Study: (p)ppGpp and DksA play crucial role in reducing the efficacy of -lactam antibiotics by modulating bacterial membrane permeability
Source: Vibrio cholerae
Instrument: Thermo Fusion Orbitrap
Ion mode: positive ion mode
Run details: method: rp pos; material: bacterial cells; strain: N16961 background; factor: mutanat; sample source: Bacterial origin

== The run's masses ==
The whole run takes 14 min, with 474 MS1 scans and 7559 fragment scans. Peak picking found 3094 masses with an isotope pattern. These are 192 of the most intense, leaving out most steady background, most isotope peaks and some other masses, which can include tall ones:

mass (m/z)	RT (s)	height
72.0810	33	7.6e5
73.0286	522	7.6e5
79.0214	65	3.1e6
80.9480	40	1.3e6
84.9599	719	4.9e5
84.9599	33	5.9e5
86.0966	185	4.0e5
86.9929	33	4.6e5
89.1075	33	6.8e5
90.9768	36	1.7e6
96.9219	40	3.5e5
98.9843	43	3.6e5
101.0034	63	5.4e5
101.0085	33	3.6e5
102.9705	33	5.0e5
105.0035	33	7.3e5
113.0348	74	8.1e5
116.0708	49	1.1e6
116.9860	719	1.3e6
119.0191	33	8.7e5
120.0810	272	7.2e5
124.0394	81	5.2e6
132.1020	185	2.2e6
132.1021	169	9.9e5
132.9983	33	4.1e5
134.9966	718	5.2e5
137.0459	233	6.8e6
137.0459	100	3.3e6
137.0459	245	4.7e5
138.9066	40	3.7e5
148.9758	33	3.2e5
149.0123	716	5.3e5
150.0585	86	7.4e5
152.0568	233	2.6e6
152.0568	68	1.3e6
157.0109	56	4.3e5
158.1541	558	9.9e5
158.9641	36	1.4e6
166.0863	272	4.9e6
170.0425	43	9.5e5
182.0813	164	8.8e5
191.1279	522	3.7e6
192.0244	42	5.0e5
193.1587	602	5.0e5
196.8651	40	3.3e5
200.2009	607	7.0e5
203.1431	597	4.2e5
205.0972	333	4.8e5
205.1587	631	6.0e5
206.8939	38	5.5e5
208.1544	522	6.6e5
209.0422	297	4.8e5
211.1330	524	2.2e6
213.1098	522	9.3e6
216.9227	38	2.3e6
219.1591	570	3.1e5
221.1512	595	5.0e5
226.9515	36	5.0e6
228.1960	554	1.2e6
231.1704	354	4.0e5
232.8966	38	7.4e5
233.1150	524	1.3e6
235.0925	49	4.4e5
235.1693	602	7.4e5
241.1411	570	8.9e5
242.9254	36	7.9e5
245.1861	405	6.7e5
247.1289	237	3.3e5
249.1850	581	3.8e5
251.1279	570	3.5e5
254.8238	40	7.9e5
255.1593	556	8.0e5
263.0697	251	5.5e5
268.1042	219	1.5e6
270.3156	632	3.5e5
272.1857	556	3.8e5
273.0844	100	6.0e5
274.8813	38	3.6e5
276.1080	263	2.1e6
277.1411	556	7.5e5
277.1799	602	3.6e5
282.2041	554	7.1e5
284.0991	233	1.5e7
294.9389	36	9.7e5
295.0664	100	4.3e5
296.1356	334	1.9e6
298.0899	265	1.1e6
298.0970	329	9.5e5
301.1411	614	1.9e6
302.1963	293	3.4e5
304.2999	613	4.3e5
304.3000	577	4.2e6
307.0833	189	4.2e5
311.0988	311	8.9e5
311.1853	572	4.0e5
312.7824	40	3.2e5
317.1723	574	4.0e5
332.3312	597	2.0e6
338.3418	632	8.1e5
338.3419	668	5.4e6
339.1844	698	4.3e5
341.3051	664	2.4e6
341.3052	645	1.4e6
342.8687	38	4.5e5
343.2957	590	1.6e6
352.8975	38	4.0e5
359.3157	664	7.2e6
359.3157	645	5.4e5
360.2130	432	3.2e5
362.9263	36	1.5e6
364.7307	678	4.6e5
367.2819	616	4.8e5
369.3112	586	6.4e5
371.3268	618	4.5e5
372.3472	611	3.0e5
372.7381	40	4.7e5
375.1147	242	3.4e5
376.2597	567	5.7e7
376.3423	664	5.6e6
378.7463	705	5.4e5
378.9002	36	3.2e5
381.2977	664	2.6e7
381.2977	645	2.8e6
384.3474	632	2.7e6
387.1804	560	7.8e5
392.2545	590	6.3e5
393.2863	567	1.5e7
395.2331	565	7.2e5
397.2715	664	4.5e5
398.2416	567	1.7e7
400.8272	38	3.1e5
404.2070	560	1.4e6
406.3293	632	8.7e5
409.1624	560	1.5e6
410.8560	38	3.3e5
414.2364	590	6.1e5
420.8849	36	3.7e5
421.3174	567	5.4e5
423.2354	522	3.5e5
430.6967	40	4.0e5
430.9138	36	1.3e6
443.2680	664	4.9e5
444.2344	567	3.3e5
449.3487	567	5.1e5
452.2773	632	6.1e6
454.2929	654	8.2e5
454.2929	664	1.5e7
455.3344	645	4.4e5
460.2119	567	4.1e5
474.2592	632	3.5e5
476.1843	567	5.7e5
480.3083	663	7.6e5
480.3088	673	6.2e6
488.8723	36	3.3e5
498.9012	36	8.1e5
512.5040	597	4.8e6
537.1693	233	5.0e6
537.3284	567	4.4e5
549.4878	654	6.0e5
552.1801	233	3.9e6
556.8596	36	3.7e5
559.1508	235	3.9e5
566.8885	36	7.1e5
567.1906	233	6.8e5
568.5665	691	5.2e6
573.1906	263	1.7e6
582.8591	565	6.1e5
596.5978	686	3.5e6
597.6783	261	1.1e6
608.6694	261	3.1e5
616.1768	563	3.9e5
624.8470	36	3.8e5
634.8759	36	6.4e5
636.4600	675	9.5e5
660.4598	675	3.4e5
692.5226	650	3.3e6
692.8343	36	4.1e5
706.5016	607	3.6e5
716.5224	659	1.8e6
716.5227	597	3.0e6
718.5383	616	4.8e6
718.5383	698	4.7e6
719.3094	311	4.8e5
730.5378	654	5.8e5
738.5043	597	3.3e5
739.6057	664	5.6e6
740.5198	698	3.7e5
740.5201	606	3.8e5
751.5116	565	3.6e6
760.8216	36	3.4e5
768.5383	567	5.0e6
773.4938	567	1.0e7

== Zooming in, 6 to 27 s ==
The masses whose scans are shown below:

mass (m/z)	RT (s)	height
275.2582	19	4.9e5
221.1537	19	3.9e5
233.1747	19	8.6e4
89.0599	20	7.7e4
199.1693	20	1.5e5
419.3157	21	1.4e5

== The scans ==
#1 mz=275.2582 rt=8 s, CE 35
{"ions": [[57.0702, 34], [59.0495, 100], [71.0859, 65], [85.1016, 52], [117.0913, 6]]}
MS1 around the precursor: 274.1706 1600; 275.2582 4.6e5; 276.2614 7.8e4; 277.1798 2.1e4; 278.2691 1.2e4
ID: C16H35O3+; most likely C16H34O3 as [M+H]+. No structure assigned. (p = 0.99).
Fragment ions: 117.0913 C6H13O2+ | 85.1016 C6H13+ | 71.0859 C5H11+ | 59.0495 C3H7O+ | 57.0702 C4H9+
Ranked candidates for C16H34O3 [M+H]+: 1-(1-decoxypropan-2-yloxy)propan-2-ol, CCCCCCCCCCOCC(C)OCC(C)O 0.11 | CC(C)CCCC(C)CCOCC(C)OCC(C)O (in silico) 0.08 | none of these 0.81

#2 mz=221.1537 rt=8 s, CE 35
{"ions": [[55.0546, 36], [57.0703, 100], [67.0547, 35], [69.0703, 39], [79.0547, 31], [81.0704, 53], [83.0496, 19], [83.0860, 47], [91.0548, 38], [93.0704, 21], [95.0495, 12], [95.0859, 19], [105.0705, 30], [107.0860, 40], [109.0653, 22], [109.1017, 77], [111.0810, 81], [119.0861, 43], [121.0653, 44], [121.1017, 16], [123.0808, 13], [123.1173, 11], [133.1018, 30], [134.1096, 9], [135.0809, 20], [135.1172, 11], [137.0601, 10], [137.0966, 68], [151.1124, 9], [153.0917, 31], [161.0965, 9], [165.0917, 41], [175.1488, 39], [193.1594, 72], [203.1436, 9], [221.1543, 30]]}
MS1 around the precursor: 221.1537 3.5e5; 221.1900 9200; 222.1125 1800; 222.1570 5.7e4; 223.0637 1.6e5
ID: The ion is C14H21O2+. (p = 1.00).
Fragment ions: 221.1543 C14H21O2+ precursor | 203.1436 C14H19O+ | 193.1594 C13H21O+ | 175.1488 C13H19+ | 165.0917 C10H13O2+ | 161.0965 C11H13O+ | 153.0917 C9H13O2+ | 151.1124 C10H15O+ | 137.0966 C9H13O+ | 137.0601 C8H9O2+ | 135.1172 C10H15+ | 135.0809 C9H11O+ | 133.1018 C10H13+ | 123.1173 C9H15+ | 123.0808 C8H11O+ | 121.1017 C9H13+ | 121.0653 C8H9O+ | 119.0861 C9H11+ | 111.0810 C7H11O+ | 109.1017 C8H13+ | 109.0653 C7H9O+ | 107.0860 C8H11+ | 105.0705 C8H9+ | 95.0859 C7H11+ | 95.0495 C6H7O+ | 93.0704 C7H9+ | 91.0548 C7H7+ | 83.0860 C6H11+ | 83.0496 C5H7O+ | 81.0704 C6H9+ | 79.0547 C6H7+ | 69.0703 C5H9+ | 67.0547 C5H7+ | 57.0703 C4H9+ | 55.0546 C4H7+

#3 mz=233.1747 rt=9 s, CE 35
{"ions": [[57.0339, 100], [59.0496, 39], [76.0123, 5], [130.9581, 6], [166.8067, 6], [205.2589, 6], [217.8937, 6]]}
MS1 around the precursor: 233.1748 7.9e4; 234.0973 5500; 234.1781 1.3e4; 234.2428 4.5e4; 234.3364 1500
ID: The ion is C12H25O4+. (p = 0.92).
Fragment ions: 59.0496 C3H7O+ | 57.0339 C3H5O+
Ranked candidates: Tetrapropylene glycol, CC(O)COC(C)COC(C)COC(C)CO as [M+H-H2O]+ 0.06 | 3-[3-(3-prop-2-enoxypropoxy)propoxy]propan-1-ol, C=CCOCCCOCCCOCCCO as [M+H]+ 0.05 | CC=COC(C)COCC(C)OCC(C)O as [M+H]+ (in silico) 0.03 | none of these 0.86

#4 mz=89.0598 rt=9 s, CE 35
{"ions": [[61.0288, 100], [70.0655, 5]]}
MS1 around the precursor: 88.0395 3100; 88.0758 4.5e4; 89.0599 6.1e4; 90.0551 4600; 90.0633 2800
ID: The ion is C4H9O2+. (p = 1.00).
Fragment ions: 61.0288 C2H5O2+

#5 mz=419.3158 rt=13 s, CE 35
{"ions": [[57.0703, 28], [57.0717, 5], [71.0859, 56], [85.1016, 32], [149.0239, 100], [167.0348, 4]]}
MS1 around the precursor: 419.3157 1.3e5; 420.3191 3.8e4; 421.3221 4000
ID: Best formula C26H42O4 as [M+H]+; not identified further.
Fragment ions: 167.0348 C8H7O4+ | 149.0239 C8H5O3+ | 85.1016 C6H13+ | 71.0859 C5H11+ | 57.0703 C4H9+

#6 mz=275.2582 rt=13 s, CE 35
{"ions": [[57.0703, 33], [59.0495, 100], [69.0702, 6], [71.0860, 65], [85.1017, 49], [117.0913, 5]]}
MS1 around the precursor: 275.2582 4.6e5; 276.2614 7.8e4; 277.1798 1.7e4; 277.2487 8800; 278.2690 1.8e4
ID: C16H35O3+; most likely C16H34O3 as [M+H]+. No structure assigned. (p = 0.99).
Fragment ions: 117.0913 C6H13O2+ | 85.1017 C6H13+ | 71.0860 C5H11+ | 69.0702 C5H9+ | 59.0495 C3H7O+ | 57.0703 C4H9+
Ranked candidates for C16H34O3 [M+H]+: 1-(1-decoxypropan-2-yloxy)propan-2-ol, CCCCCCCCCCOCC(C)OCC(C)O 0.11 | CC(C)CCCC(C)CCOCC(C)OCC(C)O (in silico) 0.08 | none of these 0.81

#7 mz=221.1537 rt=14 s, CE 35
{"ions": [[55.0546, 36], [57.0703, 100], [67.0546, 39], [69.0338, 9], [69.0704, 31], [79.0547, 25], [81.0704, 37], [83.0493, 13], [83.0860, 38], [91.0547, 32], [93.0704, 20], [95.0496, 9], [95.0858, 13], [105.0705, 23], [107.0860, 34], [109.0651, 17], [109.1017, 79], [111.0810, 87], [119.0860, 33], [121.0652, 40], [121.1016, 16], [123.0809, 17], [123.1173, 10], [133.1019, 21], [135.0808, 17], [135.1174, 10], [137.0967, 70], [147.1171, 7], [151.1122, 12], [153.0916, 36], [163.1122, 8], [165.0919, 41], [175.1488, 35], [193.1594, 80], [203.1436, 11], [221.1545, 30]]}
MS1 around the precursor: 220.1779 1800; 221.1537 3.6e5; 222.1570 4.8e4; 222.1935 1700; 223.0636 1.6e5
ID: The ion is C14H21O2+. (p = 1.00).
Fragment ions: 221.1545 C14H21O2+ precursor | 203.1436 C14H19O+ | 193.1594 C13H21O+ | 175.1488 C13H19+ | 165.0919 C10H13O2+ | 163.1122 C11H15O+ | 153.0916 C9H13O2+ | 151.1122 C10H15O+ | 147.1171 C11H15+ | 137.0967 C9H13O+ | 135.1174 C10H15+ | 135.0808 C9H11O+ | 133.1019 C10H13+ | 123.1173 C9H15+ | 123.0809 C8H11O+ | 121.1016 C9H13+ | 121.0652 C8H9O+ | 119.0860 C9H11+ | 111.0810 C7H11O+ | 109.1017 C8H13+ | 109.0651 C7H9O+ | 107.0860 C8H11+ | 105.0705 C8H9+ | 95.0858 C7H11+ | 95.0496 C6H7O+ | 93.0704 C7H9+ | 91.0547 C7H7+ | 83.0860 C6H11+ | 83.0493 C5H7O+ | 81.0704 C6H9+ | 79.0547 C6H7+ | 69.0704 C5H9+ | 69.0338 C4H5O+ | 67.0546 C5H7+ | 57.0703 C4H9+ | 55.0546 C4H7+

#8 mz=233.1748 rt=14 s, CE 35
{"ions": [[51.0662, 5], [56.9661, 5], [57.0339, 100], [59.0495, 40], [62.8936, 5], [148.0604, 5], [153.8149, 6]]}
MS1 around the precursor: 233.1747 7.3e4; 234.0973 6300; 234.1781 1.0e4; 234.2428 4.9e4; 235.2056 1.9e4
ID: Best ion formula, uncertain: C12H25O4+. (p = 0.89).
Fragment ions: 59.0495 C3H7O+ | 57.0339 C3H5O+
Ranked candidates: Tetrapropylene glycol, CC(O)COC(C)COC(C)COC(C)CO as [M+H-H2O]+ 0.07 | 3-[3-(3-prop-2-enoxypropoxy)propoxy]propan-1-ol, C=CCOCCCOCCCOCCCO as [M+H]+ 0.06 | CC=COC(C)COCC(C)OCC(C)O as [M+H]+ (in silico) 0.03 | none of these 0.84

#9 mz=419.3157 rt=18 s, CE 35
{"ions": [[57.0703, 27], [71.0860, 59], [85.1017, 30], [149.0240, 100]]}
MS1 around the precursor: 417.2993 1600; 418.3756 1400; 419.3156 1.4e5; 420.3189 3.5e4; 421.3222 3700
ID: Ion C26H43O4+; neutral C26H42O4, RDBE 6; structure open.
Fragment ions: 149.0240 C8H5O3+ | 85.1017 C6H13+ | 71.0860 C5H11+ | 57.0703 C4H9+

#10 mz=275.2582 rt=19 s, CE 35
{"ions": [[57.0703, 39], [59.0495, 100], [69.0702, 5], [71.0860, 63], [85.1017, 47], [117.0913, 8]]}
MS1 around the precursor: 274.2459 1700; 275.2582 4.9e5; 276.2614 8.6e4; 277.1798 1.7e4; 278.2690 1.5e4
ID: C16H35O3+; most likely C16H34O3 as [M+H]+. No structure assigned. (p = 0.99).
Fragment ions: 117.0913 C6H13O2+ | 85.1017 C6H13+ | 71.0860 C5H11+ | 69.0702 C5H9+ | 59.0495 C3H7O+ | 57.0703 C4H9+
Ranked candidates for C16H34O3 [M+H]+: 1-(1-decoxypropan-2-yloxy)propan-2-ol, CCCCCCCCCCOCC(C)OCC(C)O 0.11 | CC(C)CCCC(C)CCOCC(C)OCC(C)O (in silico) 0.08 | none of these 0.81

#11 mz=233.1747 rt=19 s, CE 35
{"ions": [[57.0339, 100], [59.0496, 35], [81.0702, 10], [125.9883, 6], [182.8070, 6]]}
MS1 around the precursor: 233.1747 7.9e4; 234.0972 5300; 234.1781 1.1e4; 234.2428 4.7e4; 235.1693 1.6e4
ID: The ion is C12H25O4+. (p = 0.98).
Fragment ions: 81.0702 C6H9+ | 59.0496 C3H7O+ | 57.0339 C3H5O+
Ranked candidates: C=CCOCC(C)OCC(C)OCC(C)O as [M+H]+ 0.05 | Tetrapropylene glycol, CC(O)COC(C)COC(C)COC(C)CO as [M+H-H2O]+ 0.05 | none of these 0.90

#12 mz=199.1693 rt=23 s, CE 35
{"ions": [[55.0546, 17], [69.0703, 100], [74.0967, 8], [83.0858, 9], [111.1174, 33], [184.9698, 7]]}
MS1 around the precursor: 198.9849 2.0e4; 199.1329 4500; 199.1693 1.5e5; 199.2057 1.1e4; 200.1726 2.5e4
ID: C12H23O2+; most likely C12H22O2 as [M+H]+. No structure assigned. (p = 0.88).
Fragment ions: 111.1174 C8H15+ | 83.0858 C6H11+ | 69.0703 C5H9+ | 55.0546 C4H7+

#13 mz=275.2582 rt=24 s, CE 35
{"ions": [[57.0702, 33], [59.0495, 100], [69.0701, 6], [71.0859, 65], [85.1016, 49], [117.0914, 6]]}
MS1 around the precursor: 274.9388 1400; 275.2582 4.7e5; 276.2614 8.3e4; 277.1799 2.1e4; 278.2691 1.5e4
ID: C16H35O3+; most likely C16H34O3 as [M+H]+. No structure assigned. (p = 0.99).
Fragment ions: 117.0914 C6H13O2+ | 85.1016 C6H13+ | 71.0859 C5H11+ | 69.0701 C5H9+ | 59.0495 C3H7O+ | 57.0702 C4H9+
Ranked candidates for C16H34O3 [M+H]+: 1-(1-decoxypropan-2-yloxy)propan-2-ol, CCCCCCCCCCOCC(C)OCC(C)O 0.11 | CC(C)CCCC(C)CCOCC(C)OCC(C)O (in silico) 0.08 | none of these 0.81

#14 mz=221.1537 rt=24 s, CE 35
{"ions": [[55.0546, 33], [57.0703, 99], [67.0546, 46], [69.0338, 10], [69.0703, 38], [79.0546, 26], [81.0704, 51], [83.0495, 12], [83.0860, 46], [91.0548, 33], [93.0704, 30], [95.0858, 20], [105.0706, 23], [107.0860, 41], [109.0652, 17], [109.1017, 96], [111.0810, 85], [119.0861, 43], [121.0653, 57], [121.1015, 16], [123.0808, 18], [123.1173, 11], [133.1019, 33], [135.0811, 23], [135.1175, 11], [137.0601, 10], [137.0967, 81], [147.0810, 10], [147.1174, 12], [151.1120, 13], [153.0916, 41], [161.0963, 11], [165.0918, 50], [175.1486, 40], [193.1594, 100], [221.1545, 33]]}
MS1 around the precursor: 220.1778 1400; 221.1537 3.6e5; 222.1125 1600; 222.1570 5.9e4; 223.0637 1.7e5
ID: The ion is C14H21O2+. (p = 1.00).
Fragment ions: 221.1545 C14H21O2+ precursor | 193.1594 C13H21O+ | 175.1486 C13H19+ | 165.0918 C10H13O2+ | 161.0963 C11H13O+ | 153.0916 C9H13O2+ | 151.1120 C10H15O+ | 147.1174 C11H15+ | 147.0810 C10H11O+ | 137.0967 C9H13O+ | 137.0601 C8H9O2+ | 135.1175 C10H15+ | 135.0811 C9H11O+ | 133.1019 C10H13+ | 123.1173 C9H15+ | 123.0808 C8H11O+ | 121.1015 C9H13+ | 121.0653 C8H9O+ | 119.0861 C9H11+ | 111.0810 C7H11O+ | 109.1017 C8H13+ | 109.0652 C7H9O+ | 107.0860 C8H11+ | 105.0706 C8H9+ | 95.0858 C7H11+ | 93.0704 C7H9+ | 91.0548 C7H7+ | 83.0860 C6H11+ | 83.0495 C5H7O+ | 81.0704 C6H9+ | 79.0546 C6H7+ | 69.0703 C5H9+ | 69.0338 C4H5O+ | 67.0546 C5H7+ | 57.0703 C4H9+ | 55.0546 C4H7+

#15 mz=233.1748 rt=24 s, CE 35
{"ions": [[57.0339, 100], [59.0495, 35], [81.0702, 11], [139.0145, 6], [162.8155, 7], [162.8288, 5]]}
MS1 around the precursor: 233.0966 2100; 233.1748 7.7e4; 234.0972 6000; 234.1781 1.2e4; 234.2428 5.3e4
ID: The ion is C12H25O4+. (p = 0.98).
Fragment ions: 81.0702 C6H9+ | 59.0495 C3H7O+ | 57.0339 C3H5O+
Ranked candidates: C=CCOCC(C)OCC(C)OCC(C)O as [M+H]+ 0.05 | Tetrapropylene glycol, CC(O)COC(C)COC(C)COC(C)CO as [M+H-H2O]+ 0.05 | none of these 0.90

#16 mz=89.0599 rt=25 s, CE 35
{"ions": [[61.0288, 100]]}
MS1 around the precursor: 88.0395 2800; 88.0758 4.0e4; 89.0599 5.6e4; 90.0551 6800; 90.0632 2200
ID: The ion is C4H9O2+. (p = 1.00).
Fragment ions: 61.0288 C2H5O2+

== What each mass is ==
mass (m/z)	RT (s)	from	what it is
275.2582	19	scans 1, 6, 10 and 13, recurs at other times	probably C16H34O3 [M+H]+ (perhaps background, or a peak's tail)
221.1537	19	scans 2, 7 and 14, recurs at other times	C14H21O2+ (perhaps background, or a peak's tail)
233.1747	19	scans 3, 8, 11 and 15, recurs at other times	C12H25O4+ (perhaps background, or a peak's tail)
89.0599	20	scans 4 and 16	C4H9O2+
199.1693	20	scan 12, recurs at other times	probably C12H22O2 [M+H]+ (perhaps background, or a peak's tail)
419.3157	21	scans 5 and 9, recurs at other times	probably C26H42O4 [M+H]+ (perhaps background, or a peak's tail)